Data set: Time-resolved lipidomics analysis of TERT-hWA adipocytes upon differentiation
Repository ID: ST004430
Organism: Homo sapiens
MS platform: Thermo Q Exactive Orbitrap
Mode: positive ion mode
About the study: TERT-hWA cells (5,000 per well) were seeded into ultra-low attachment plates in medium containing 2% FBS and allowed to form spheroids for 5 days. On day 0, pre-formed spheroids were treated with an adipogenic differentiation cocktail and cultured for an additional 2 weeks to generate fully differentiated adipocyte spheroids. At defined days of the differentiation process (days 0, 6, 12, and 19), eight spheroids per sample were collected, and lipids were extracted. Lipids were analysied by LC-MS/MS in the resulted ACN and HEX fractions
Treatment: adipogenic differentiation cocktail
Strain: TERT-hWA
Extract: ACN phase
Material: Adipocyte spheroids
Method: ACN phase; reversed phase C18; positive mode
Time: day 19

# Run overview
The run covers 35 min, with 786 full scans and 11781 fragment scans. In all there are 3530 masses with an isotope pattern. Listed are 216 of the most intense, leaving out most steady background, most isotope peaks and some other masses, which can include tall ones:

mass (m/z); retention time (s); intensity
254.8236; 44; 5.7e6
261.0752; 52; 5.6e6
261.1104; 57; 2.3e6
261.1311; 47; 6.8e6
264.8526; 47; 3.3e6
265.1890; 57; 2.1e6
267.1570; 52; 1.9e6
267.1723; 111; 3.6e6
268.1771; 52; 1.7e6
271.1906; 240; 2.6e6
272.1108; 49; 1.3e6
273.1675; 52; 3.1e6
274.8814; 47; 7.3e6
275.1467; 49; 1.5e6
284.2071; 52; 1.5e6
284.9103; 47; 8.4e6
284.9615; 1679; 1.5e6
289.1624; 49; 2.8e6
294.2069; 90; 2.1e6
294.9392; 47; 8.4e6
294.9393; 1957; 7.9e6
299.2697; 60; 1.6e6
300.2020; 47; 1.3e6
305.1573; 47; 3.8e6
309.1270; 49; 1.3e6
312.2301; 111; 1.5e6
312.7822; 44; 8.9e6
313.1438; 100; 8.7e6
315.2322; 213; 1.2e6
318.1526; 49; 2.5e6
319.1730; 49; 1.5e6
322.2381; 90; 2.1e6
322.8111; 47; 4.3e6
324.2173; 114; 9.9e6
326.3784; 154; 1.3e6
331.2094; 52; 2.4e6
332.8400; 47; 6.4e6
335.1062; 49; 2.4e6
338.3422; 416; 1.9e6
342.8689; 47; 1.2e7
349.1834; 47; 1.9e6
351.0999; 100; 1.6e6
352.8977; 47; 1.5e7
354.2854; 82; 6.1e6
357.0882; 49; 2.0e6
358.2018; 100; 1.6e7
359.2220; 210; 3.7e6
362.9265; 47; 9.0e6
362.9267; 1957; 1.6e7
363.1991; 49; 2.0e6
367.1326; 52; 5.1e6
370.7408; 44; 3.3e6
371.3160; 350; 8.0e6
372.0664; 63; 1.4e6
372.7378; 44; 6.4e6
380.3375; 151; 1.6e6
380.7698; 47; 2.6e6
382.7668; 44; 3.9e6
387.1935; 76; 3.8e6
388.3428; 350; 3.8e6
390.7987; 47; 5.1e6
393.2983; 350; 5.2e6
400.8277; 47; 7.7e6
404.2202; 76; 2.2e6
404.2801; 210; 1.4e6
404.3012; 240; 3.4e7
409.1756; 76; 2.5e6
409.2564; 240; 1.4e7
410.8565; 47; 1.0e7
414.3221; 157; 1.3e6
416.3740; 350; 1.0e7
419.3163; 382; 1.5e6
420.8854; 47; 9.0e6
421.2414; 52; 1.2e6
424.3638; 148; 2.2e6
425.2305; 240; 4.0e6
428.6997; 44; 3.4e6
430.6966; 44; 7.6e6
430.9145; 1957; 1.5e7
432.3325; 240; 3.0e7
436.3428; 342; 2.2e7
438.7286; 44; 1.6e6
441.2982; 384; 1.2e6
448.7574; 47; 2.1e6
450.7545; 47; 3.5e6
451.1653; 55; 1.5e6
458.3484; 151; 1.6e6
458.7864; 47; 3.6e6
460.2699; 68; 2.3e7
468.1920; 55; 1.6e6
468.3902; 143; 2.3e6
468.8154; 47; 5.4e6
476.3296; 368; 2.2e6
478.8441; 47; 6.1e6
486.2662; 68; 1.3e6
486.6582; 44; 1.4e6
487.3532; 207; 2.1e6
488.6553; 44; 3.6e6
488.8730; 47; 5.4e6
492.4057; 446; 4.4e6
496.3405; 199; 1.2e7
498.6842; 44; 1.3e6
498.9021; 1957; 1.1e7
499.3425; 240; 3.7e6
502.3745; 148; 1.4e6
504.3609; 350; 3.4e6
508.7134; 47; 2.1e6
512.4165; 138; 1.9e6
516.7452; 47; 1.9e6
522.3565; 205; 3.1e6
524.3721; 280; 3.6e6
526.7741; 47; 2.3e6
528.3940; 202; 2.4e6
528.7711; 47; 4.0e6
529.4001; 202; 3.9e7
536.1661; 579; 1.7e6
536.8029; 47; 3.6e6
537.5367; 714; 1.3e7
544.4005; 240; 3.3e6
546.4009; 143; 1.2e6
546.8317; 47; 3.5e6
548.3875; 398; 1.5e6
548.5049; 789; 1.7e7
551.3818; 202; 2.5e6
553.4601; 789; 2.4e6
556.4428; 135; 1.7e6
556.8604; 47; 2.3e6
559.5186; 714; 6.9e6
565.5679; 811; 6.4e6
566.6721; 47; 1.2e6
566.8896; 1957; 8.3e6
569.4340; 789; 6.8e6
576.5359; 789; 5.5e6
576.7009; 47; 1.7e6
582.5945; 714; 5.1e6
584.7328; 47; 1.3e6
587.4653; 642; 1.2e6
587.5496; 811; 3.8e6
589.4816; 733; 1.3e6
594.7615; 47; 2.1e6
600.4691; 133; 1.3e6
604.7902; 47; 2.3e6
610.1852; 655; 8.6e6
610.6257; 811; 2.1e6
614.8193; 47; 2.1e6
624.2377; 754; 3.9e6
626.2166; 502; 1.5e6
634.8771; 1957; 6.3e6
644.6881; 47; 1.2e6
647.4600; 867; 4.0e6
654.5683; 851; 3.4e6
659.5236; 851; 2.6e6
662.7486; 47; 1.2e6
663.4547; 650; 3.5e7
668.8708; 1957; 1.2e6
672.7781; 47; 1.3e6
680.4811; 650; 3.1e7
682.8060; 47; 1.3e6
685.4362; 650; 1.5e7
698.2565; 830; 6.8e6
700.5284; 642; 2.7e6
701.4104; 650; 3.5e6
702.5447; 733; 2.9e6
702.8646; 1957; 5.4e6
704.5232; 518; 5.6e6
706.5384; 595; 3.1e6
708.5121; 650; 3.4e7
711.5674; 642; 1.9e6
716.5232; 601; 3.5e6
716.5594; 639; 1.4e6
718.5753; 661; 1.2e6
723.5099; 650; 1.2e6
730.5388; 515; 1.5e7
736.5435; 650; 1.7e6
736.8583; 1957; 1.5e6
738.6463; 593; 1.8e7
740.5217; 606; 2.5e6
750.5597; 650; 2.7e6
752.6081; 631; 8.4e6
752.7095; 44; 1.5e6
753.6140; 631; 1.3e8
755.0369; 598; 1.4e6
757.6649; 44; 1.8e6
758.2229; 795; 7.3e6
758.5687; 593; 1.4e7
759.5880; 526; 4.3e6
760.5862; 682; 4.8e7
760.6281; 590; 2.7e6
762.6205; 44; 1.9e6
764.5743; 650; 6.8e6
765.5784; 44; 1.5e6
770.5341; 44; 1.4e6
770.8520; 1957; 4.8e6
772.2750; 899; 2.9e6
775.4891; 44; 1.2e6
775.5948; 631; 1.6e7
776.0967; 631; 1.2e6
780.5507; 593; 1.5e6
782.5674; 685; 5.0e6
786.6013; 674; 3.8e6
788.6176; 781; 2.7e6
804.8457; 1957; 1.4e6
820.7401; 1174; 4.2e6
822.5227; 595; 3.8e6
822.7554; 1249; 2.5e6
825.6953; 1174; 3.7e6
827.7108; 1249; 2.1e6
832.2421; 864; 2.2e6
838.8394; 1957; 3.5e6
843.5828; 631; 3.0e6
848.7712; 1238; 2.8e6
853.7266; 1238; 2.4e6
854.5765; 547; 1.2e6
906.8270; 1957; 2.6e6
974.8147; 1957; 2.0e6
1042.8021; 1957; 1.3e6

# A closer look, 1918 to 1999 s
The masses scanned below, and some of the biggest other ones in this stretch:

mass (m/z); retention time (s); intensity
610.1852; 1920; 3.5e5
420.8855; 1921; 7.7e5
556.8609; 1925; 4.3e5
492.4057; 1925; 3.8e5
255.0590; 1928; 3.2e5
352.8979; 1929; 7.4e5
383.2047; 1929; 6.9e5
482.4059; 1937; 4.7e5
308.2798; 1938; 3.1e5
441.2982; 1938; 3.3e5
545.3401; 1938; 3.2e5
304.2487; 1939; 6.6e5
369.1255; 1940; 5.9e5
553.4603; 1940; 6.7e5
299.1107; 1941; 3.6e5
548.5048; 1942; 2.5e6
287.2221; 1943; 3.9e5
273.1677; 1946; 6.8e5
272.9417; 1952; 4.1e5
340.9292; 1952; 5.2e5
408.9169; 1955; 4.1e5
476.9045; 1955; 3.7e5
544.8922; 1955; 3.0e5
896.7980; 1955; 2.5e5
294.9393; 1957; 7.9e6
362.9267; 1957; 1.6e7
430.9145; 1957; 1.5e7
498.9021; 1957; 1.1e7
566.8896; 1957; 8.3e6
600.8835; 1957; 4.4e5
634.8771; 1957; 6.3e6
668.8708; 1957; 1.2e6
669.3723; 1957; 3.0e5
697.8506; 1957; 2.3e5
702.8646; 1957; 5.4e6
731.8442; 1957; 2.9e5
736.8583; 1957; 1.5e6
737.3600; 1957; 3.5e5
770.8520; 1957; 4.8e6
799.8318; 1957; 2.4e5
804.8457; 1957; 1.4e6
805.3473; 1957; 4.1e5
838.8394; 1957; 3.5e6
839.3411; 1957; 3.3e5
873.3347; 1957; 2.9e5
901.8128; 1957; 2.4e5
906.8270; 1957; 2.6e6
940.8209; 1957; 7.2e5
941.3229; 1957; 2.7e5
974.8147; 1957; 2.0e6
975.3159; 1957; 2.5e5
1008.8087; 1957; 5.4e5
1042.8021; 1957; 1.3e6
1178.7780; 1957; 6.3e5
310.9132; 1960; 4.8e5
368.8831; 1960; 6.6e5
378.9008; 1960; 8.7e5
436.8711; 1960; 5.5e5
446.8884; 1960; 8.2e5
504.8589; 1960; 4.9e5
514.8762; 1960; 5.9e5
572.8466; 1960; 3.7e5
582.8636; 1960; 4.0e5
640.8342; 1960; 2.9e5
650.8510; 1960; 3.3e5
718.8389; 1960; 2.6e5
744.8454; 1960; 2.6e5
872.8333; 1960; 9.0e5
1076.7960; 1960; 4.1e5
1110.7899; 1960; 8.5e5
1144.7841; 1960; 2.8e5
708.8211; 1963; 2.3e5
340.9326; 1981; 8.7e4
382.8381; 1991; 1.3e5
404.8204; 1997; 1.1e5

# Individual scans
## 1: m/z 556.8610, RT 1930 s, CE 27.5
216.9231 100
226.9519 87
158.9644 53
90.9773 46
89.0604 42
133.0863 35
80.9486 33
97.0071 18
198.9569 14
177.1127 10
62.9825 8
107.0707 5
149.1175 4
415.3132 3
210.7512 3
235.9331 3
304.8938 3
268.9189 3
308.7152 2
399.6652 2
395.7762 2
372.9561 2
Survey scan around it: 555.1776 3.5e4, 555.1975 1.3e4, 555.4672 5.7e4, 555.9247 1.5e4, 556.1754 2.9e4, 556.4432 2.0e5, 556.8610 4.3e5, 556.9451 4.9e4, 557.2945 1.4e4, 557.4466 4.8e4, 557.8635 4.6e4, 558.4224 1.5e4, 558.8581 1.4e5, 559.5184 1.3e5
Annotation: Reads as inorganic or metal-containing ion. (p = 0.80)

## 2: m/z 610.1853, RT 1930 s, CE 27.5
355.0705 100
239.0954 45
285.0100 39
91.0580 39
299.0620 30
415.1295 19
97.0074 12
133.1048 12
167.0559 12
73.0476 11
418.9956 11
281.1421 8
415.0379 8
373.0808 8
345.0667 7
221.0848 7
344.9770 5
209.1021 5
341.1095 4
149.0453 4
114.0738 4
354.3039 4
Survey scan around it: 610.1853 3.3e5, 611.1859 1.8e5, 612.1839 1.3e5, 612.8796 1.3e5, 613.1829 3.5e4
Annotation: Reads as siloxane background ion. (p = 0.95)

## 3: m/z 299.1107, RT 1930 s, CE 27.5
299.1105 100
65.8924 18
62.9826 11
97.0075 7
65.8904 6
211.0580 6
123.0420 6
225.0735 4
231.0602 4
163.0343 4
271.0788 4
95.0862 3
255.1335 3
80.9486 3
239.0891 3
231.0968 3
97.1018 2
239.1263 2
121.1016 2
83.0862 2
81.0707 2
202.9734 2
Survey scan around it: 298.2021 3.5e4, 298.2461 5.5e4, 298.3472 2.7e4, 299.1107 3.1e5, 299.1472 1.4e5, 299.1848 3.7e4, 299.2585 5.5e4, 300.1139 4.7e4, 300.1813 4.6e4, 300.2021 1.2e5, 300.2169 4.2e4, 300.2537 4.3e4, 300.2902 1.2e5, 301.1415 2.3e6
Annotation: Ion formula C12H20NaO7+; adduct and structure open. The spectrum may be mixed.

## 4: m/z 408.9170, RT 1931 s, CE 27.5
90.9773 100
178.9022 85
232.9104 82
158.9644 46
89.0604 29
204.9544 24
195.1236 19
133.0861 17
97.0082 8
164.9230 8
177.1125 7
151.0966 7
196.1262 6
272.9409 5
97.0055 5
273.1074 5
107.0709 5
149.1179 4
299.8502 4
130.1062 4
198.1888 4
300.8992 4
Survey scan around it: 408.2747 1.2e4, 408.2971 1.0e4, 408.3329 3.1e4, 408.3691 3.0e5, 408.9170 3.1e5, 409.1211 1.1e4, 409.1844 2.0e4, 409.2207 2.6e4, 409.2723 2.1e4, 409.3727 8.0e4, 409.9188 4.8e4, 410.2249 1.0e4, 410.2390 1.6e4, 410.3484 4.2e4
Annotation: Reads as inorganic or metal-containing ion. (p = 0.80)

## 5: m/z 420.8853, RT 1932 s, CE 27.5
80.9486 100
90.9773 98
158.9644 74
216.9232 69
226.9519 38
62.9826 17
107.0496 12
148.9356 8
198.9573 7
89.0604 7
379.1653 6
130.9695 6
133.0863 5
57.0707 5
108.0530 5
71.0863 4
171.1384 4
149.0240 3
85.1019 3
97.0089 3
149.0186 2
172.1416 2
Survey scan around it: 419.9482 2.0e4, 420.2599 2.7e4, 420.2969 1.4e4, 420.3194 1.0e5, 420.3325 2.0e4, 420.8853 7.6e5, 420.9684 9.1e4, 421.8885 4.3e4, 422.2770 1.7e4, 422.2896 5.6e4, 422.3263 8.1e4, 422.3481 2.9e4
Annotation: Reads as inorganic or metal-containing ion. (p = 0.80)

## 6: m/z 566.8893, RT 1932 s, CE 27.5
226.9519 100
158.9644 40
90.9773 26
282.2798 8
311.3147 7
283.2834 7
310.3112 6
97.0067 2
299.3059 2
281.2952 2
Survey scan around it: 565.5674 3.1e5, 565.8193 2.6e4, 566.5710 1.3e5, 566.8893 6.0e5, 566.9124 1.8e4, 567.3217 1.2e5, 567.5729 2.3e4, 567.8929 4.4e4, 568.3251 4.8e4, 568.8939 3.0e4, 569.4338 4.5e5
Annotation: Reads as salt cluster ion. (p = 0.82)

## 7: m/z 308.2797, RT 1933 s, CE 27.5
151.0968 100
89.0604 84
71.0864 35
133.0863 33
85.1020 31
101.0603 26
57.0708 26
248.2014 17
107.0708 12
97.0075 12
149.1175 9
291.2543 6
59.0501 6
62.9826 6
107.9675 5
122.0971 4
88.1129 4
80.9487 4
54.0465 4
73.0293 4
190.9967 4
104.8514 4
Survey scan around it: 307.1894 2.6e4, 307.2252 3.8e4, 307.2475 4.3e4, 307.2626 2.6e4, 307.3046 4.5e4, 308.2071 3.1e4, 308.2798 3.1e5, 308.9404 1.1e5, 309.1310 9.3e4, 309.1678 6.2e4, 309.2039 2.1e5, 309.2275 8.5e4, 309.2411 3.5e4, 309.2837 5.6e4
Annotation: Tentatively 2-[2-(2-decoxyethoxy)ethoxy]ethanol, CCCCCCCCCCOCCOCCOCCO or a related isomer (C16H34O4, [M+NH4]+). (p = 0.51). Likely class: Organooxygen compounds.
Chance of each structure for C16H34O4 [M+NH4]+: 2-[2-(2-decoxyethoxy)ethoxy]ethanol, CCCCCCCCCCOCCOCCOCCO, p=0.39; 2-[2-(2-decan-2-yloxyethoxy)ethoxy]ethanol, CCCCCCCCC(C)OCCOCCOCCO, p=0.18; none of these, p=0.43
Peaks: 57.0708 = C4H9+; 59.0501 = C3H7O+; 71.0864 = C5H11+; 73.0293 = C3H5O2+; 85.1020 = C6H13+; 101.0603 = C5H9O2+; 107.0708 = C4H11O3+; 149.1175 = C7H17O3+; 151.0968 = C6H15O4+; 291.2543 = C16H35O4+

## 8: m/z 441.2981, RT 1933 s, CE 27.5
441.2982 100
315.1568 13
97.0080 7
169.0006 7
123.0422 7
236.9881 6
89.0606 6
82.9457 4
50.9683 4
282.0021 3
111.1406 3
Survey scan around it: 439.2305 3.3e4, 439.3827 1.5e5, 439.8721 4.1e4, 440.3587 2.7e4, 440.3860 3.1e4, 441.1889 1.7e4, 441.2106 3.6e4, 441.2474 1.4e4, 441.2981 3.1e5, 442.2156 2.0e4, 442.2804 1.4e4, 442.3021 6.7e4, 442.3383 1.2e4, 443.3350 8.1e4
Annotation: Ion formula C26H42NaO4+; adduct and structure open. Another ion of the same compound would help confirm this.

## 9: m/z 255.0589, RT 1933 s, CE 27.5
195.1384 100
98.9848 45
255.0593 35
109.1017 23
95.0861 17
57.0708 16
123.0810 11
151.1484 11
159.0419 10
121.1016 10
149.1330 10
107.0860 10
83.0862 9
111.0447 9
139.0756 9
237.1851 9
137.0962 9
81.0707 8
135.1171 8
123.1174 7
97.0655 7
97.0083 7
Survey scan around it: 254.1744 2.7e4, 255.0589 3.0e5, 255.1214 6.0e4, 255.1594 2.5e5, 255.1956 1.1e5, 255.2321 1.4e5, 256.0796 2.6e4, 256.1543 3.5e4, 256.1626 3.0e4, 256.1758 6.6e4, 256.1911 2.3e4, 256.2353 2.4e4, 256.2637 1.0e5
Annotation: Not annotated. The spectrum may be mixed.

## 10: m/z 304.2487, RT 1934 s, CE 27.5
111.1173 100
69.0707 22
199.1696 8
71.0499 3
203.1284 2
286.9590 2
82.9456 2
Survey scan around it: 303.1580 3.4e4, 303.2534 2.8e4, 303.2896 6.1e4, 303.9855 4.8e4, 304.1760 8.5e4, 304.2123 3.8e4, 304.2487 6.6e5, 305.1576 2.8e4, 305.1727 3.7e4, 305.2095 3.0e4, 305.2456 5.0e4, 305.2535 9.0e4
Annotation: Likely 2,2,4-Trimethyl-1,3-pentadienol diisobutyrate, CC(C)C(=O)OCC(C)(C)C(OC(=O)C(C)C)C(C)C (C16H30O4, [M+NH4]+). (p = 0.88).
Chance of each structure for C16H30O4 [M+NH4]+: 2,2,4-Trimethyl-1,3-pentadienol diisobutyrate, CC(C)C(=O)OCC(C)(C)C(OC(=O)C(C)C)C(C)C, p=0.88; (3-butanoyloxy-2,2,4-trimethylpentyl) butanoate, CCCC(=O)OCC(C)(C)C(OC(=O)CCC)C(C)C, p=0.04; none of these, p=0.08
Peaks: 69.0707 = C5H9+; 111.1173 = C8H15+; 199.1696 = C12H23O2+

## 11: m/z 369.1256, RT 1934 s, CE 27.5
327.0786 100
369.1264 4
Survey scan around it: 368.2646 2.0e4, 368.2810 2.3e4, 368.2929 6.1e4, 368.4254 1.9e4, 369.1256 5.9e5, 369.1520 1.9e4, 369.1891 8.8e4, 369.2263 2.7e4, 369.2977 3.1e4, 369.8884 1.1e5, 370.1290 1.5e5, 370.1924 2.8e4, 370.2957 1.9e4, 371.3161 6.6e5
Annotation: Tentatively 2-Isopropylphenyl diphenyl phosphate, CC(C)c1ccccc1OP(=O)(Oc1ccccc1)Oc1ccccc1 or a related isomer (C21H21O4P, [M+H]+). (p = 0.63).
Chance of each structure for C21H21O4P [M+H]+: 2-Isopropylphenyl diphenyl phosphate, CC(C)c1ccccc1OP(=O)(Oc1ccccc1)Oc1ccccc1, p=0.13; diphenyl (4-propan-2-ylphenyl) phosphate, CC(C)c1ccc(OP(=O)(Oc2ccccc2)Oc2ccccc2)cc1, p=0.04; none of these, p=0.83
Peaks: 327.0786 = C18H16O4P+; 369.1264 = C21H22O4P+ precursor

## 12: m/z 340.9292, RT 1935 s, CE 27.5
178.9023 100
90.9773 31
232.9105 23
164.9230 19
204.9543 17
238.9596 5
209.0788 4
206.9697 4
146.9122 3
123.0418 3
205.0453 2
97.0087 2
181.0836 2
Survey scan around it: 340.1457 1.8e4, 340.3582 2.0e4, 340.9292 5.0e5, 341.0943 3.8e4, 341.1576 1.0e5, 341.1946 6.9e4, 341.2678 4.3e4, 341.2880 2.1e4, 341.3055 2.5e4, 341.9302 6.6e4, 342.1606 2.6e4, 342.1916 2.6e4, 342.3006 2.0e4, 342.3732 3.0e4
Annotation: Reads as inorganic or metal-containing ion. (p = 0.80)

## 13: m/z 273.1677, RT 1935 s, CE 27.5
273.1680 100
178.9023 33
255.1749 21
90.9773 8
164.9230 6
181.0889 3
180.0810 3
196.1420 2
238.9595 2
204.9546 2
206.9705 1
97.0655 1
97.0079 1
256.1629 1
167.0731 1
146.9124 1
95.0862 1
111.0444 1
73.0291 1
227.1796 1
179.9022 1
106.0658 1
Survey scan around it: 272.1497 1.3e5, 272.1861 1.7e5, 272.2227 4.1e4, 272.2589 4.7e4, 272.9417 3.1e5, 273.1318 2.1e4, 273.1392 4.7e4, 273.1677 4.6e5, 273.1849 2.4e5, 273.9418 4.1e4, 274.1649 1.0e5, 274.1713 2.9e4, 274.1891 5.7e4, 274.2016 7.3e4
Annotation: Ion formula C12H26NaO5+; adduct and structure open. Another ion of the same compound would help confirm this. The spectrum may be mixed.

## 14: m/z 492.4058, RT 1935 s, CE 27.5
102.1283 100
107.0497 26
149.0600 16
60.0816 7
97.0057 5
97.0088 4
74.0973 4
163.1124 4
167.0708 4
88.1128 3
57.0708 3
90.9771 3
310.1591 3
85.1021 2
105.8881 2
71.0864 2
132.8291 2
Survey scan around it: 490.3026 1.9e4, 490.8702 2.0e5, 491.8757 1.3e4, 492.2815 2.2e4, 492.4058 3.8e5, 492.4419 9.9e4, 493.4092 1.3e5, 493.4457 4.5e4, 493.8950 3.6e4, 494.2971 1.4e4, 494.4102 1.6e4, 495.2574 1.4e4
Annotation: Tentative composition C30H54NO4+. (p = 0.88).
Peaks: 107.0497 = C7H7O+; 149.0600 = C9H9O2+

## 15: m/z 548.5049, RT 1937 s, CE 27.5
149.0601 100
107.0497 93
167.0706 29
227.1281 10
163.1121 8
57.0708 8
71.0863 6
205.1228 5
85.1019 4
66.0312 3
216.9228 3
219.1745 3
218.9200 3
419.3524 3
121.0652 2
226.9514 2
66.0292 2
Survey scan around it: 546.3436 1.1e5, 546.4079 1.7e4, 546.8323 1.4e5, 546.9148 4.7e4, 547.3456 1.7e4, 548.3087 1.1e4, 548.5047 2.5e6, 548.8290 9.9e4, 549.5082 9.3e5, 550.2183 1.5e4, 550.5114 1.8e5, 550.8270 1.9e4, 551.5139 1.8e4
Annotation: [M+NH4]+ of C35H62O3; probably Irganox 1076, CCCCCCCCCCCCCCCCCCOC(=O)CCc1cc(C(C)(C)C)c(O)c(C(C)(C)C)c1 or a near isomer. (p = 0.83). Likely class: Fatty Acyls.
Peaks: 57.0708 = C4H9+; 71.0863 = C5H11+; 107.0497 = C7H7O+; 149.0601 = C9H9O2+; 163.1121 = C11H15O+; 167.0706 = C9H11O3+; 205.1228 = C13H17O2+

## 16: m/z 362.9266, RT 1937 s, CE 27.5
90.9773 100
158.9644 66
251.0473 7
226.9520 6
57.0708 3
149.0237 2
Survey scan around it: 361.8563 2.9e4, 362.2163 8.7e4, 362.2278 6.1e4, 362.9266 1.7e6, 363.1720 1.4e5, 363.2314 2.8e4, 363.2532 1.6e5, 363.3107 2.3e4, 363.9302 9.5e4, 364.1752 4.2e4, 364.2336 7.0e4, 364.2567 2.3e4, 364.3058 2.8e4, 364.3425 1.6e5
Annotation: Reads as salt cluster ion. (p = 0.94)

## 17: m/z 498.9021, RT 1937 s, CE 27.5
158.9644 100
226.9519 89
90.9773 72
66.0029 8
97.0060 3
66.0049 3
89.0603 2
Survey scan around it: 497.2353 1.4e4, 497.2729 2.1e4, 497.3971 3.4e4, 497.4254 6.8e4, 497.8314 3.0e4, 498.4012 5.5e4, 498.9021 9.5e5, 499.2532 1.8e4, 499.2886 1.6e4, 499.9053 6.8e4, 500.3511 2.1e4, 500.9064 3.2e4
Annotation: Reads as salt cluster ion. (p = 0.96)

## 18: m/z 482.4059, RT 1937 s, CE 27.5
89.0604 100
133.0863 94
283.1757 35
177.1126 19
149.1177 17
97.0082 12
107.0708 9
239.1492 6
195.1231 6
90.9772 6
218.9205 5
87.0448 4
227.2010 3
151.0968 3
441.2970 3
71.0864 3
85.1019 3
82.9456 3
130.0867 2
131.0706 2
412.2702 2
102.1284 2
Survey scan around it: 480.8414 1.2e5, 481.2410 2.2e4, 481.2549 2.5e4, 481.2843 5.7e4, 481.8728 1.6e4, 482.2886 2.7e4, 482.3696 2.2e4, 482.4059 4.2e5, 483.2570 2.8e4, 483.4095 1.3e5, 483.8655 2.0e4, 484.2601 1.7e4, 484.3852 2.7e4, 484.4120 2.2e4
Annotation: C25H56NO7+; most likely C25H52O7 as [M+NH4]+. No structure assigned. (p = 0.90).
Chance of each structure for C25H52O7 [M+NH4]+: CCCCCCCCCCCCCOCCOCCOCCOCCOCCOCCO, p=0.27; CCCCCCCCCCCC(C)OCCOCCOCCOCCOCCOCCO (in silico), p=0.08; none of these, p=0.65
Peaks: 107.0708 = C4H11O3+; 149.1177 = C7H17O3+; 195.1231 = C8H19O5+; 239.1492 = C10H23O6+; 283.1757 = C12H27O7+

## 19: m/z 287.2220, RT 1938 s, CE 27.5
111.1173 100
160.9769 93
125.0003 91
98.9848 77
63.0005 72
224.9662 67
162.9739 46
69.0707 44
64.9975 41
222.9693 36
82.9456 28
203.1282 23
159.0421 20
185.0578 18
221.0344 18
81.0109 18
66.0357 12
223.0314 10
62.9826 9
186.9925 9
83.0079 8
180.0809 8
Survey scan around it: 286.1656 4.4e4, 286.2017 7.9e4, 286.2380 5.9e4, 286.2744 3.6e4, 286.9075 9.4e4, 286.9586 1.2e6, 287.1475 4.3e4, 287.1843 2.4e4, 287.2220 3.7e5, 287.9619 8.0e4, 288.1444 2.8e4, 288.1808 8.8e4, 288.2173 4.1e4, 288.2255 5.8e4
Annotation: C16H31O4+; most likely C16H30O4 as [M+H]+. No structure assigned. Some main peaks are unassigned, so the spectrum may be mixed. The spectrum may be mixed.

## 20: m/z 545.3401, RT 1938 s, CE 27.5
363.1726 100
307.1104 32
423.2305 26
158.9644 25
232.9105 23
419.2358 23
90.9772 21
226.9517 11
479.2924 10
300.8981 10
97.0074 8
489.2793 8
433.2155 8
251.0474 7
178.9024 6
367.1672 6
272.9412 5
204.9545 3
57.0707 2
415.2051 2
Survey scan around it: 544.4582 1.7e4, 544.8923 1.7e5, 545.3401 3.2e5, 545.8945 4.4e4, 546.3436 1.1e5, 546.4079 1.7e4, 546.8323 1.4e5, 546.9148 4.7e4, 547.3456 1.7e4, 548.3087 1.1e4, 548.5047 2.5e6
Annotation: Tentative formulas, best first: C32H50O5P+ 0.26.

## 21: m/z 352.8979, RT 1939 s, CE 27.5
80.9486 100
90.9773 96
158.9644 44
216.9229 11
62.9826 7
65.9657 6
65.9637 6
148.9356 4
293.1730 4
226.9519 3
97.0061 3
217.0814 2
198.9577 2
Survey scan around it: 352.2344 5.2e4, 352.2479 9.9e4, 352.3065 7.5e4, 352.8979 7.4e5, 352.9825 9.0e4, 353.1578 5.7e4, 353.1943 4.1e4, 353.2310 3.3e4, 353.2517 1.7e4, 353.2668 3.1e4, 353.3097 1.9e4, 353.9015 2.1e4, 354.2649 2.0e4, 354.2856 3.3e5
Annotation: Reads as inorganic or metal-containing ion. (p = 0.80)

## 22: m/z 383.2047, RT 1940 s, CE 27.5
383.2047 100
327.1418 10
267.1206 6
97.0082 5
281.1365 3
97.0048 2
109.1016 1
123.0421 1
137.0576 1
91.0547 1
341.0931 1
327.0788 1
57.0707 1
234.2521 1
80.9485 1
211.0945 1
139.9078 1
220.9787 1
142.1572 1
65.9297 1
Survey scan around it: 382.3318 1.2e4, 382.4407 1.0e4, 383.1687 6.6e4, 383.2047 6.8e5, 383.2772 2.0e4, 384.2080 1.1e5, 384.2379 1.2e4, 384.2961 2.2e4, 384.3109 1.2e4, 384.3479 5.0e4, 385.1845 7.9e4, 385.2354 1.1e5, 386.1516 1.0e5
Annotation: [M+Na]+ of C18H32O7; probably Tributyl citrate, CCCCOC(=O)CC(O)(CC(=O)OCCCC)C(=O)OCCCC or a near isomer. (p = 0.89). Likely class: Carboxylic acids and derivatives.
Chance of each structure for C18H32O7 [M+Na]+: Tributyl citrate, CCCCOC(=O)CC(O)(CC(=O)OCCCC)C(=O)OCCCC, p=0.39; tris(2-methylpropyl) 2-hydroxypropane-1,2,3-tricarboxylate, CC(C)COC(=O)CC(O)(CC(=O)OCC(C)C)C(=O)OCC(C)C, p=0.07; none of these, p=0.54
Peaks: 57.0707 = C4H9+; 91.0547 = C7H7+; 109.1016 = C8H13+; 123.0421 = C5H8NaO2+; 137.0576 = C6H10NaO2+; 211.0945 = C9H16NaO4+; 267.1206 = C12H20NaO5+; 281.1365 = C13H22NaO5+; 327.1418 = C14H24NaO7+; 383.2047 = C18H32NaO7+ precursor

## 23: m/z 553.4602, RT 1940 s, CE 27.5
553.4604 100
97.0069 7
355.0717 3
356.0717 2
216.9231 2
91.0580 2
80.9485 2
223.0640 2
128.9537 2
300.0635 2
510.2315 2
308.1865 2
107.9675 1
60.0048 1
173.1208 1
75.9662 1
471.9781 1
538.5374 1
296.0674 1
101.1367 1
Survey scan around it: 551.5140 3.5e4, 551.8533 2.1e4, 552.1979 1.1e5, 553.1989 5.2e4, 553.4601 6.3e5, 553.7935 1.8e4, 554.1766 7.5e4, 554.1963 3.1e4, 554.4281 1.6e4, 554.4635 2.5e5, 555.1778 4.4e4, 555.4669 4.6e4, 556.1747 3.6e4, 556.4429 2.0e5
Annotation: Ion formula C35H62NaO3+; adduct and structure open. Another ion of the same compound would help confirm this.

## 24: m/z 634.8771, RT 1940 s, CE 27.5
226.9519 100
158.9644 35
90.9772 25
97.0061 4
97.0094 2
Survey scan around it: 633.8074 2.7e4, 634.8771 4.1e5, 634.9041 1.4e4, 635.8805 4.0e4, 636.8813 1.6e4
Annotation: Reads as salt cluster ion. (p = 0.80)

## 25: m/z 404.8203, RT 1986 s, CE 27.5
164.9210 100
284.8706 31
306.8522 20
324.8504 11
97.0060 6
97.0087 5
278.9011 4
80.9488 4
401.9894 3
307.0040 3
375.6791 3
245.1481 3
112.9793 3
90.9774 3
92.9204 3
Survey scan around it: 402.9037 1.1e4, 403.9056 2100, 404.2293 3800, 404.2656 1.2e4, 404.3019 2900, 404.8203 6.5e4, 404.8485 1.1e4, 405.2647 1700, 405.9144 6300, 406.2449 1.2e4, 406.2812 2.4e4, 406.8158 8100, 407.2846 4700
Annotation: Reads as inorganic or metal-containing ion. (p = 0.80)

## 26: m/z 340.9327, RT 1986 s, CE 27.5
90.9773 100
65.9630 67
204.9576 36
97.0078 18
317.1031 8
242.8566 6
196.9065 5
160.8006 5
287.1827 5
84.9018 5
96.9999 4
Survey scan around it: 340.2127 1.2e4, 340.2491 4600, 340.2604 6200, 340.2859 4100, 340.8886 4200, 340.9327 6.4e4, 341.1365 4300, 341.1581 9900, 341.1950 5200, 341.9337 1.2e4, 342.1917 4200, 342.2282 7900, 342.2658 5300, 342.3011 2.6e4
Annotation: Reads as inorganic or metal-containing ion. (p = 0.80)

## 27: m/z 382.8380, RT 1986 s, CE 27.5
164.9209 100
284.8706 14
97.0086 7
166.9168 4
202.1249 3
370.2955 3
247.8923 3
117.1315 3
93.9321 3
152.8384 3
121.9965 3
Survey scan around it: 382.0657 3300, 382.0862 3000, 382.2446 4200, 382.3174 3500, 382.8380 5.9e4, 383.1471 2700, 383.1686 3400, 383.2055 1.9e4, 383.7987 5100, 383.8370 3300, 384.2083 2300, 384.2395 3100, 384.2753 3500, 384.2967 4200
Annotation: Reads as inorganic or metal-containing ion. (p = 0.80)

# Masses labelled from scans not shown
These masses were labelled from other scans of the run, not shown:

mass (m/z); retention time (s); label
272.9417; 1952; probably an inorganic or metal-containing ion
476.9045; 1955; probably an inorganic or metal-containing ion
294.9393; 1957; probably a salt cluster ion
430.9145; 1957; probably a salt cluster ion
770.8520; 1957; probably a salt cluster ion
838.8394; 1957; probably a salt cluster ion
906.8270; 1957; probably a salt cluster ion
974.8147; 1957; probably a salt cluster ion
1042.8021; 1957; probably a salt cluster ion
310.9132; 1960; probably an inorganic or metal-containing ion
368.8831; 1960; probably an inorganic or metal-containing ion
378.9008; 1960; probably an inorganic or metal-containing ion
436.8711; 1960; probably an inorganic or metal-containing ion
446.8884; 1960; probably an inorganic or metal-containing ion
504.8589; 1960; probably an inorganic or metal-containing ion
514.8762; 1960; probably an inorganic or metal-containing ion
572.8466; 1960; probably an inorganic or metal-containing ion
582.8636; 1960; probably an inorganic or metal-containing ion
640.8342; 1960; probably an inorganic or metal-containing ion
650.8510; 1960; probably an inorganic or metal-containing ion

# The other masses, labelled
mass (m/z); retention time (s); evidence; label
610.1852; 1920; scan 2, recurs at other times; probably a siloxane background ion (perhaps background, or a peak's tail)
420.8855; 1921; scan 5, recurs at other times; probably an inorganic or metal-containing ion (perhaps background, or a peak's tail)
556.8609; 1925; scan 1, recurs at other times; probably an inorganic or metal-containing ion (perhaps background, or a peak's tail)
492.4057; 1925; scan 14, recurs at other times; tentatively C30H54NO4+ (perhaps background, or a peak's tail)
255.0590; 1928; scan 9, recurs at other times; no label (perhaps background, or a peak's tail)
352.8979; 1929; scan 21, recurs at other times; probably an inorganic or metal-containing ion (perhaps background, or a peak's tail)
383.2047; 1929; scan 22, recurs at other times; likely Tributyl citrate or an isomer, C18H32O7 [M+Na]+, usually a lab contaminant (perhaps background, or a peak's tail)
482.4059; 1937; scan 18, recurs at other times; probably C25H52O7 [M+NH4]+ (perhaps background, or a peak's tail)
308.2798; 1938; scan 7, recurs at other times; tentatively 2-[2-(2-decoxyethoxy)ethoxy]ethanol or an isomer, C16H34O4 [M+NH4]+, usually a lab contaminant (perhaps background, or a peak's tail)
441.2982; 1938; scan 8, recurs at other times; probably C26H42NaO4+ (perhaps background, or a peak's tail)
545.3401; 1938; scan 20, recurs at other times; no label (perhaps background, or a peak's tail)
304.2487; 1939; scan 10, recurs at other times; likely 2,2,4-Trimethyl-1,3-pentadienol diisobutyrate, C16H30O4 [M+NH4]+, usually a lab contaminant (perhaps background, or a peak's tail)
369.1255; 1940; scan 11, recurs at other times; tentatively 2-Isopropylphenyl diphenyl phosphate or an isomer, C21H21O4P [M+H]+, usually a lab contaminant (perhaps background, or a peak's tail)
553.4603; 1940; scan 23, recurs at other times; probably C35H62NaO3+ (perhaps background, or a peak's tail)
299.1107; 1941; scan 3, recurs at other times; probably C12H20NaO7+ (the spectrum may be mixed) (perhaps background, or a peak's tail)
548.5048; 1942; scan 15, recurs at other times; likely Irganox 1076 or an isomer, C35H62O3 [M+NH4]+, usually a lab contaminant (perhaps background, or a peak's tail)
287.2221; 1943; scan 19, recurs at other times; probably C16H30O4 [M+H]+ (the spectrum may be mixed) (perhaps background, or a peak's tail)
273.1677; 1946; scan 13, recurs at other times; probably C12H26NaO5+ (the spectrum may be mixed) (perhaps background, or a peak's tail)
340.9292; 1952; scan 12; probably an inorganic or metal-containing ion
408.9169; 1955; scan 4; probably an inorganic or metal-containing ion
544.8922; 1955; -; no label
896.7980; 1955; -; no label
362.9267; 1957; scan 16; probably a salt cluster ion
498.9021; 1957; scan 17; probably a salt cluster ion
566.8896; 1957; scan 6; probably a salt cluster ion
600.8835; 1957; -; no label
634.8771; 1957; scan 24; probably a salt cluster ion
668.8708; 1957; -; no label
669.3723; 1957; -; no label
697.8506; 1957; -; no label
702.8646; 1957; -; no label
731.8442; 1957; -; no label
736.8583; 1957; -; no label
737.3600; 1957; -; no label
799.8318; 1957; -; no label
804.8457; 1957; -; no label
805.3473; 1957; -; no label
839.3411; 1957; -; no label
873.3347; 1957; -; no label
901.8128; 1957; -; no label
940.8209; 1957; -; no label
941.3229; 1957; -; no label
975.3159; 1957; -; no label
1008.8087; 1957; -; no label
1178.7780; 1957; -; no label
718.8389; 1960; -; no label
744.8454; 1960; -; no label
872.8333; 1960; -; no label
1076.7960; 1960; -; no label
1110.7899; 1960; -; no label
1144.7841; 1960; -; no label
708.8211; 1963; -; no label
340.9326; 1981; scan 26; probably an inorganic or metal-containing ion
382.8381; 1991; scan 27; probably an inorganic or metal-containing ion
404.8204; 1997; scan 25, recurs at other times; probably an inorganic or metal-containing ion (perhaps background, or a peak's tail)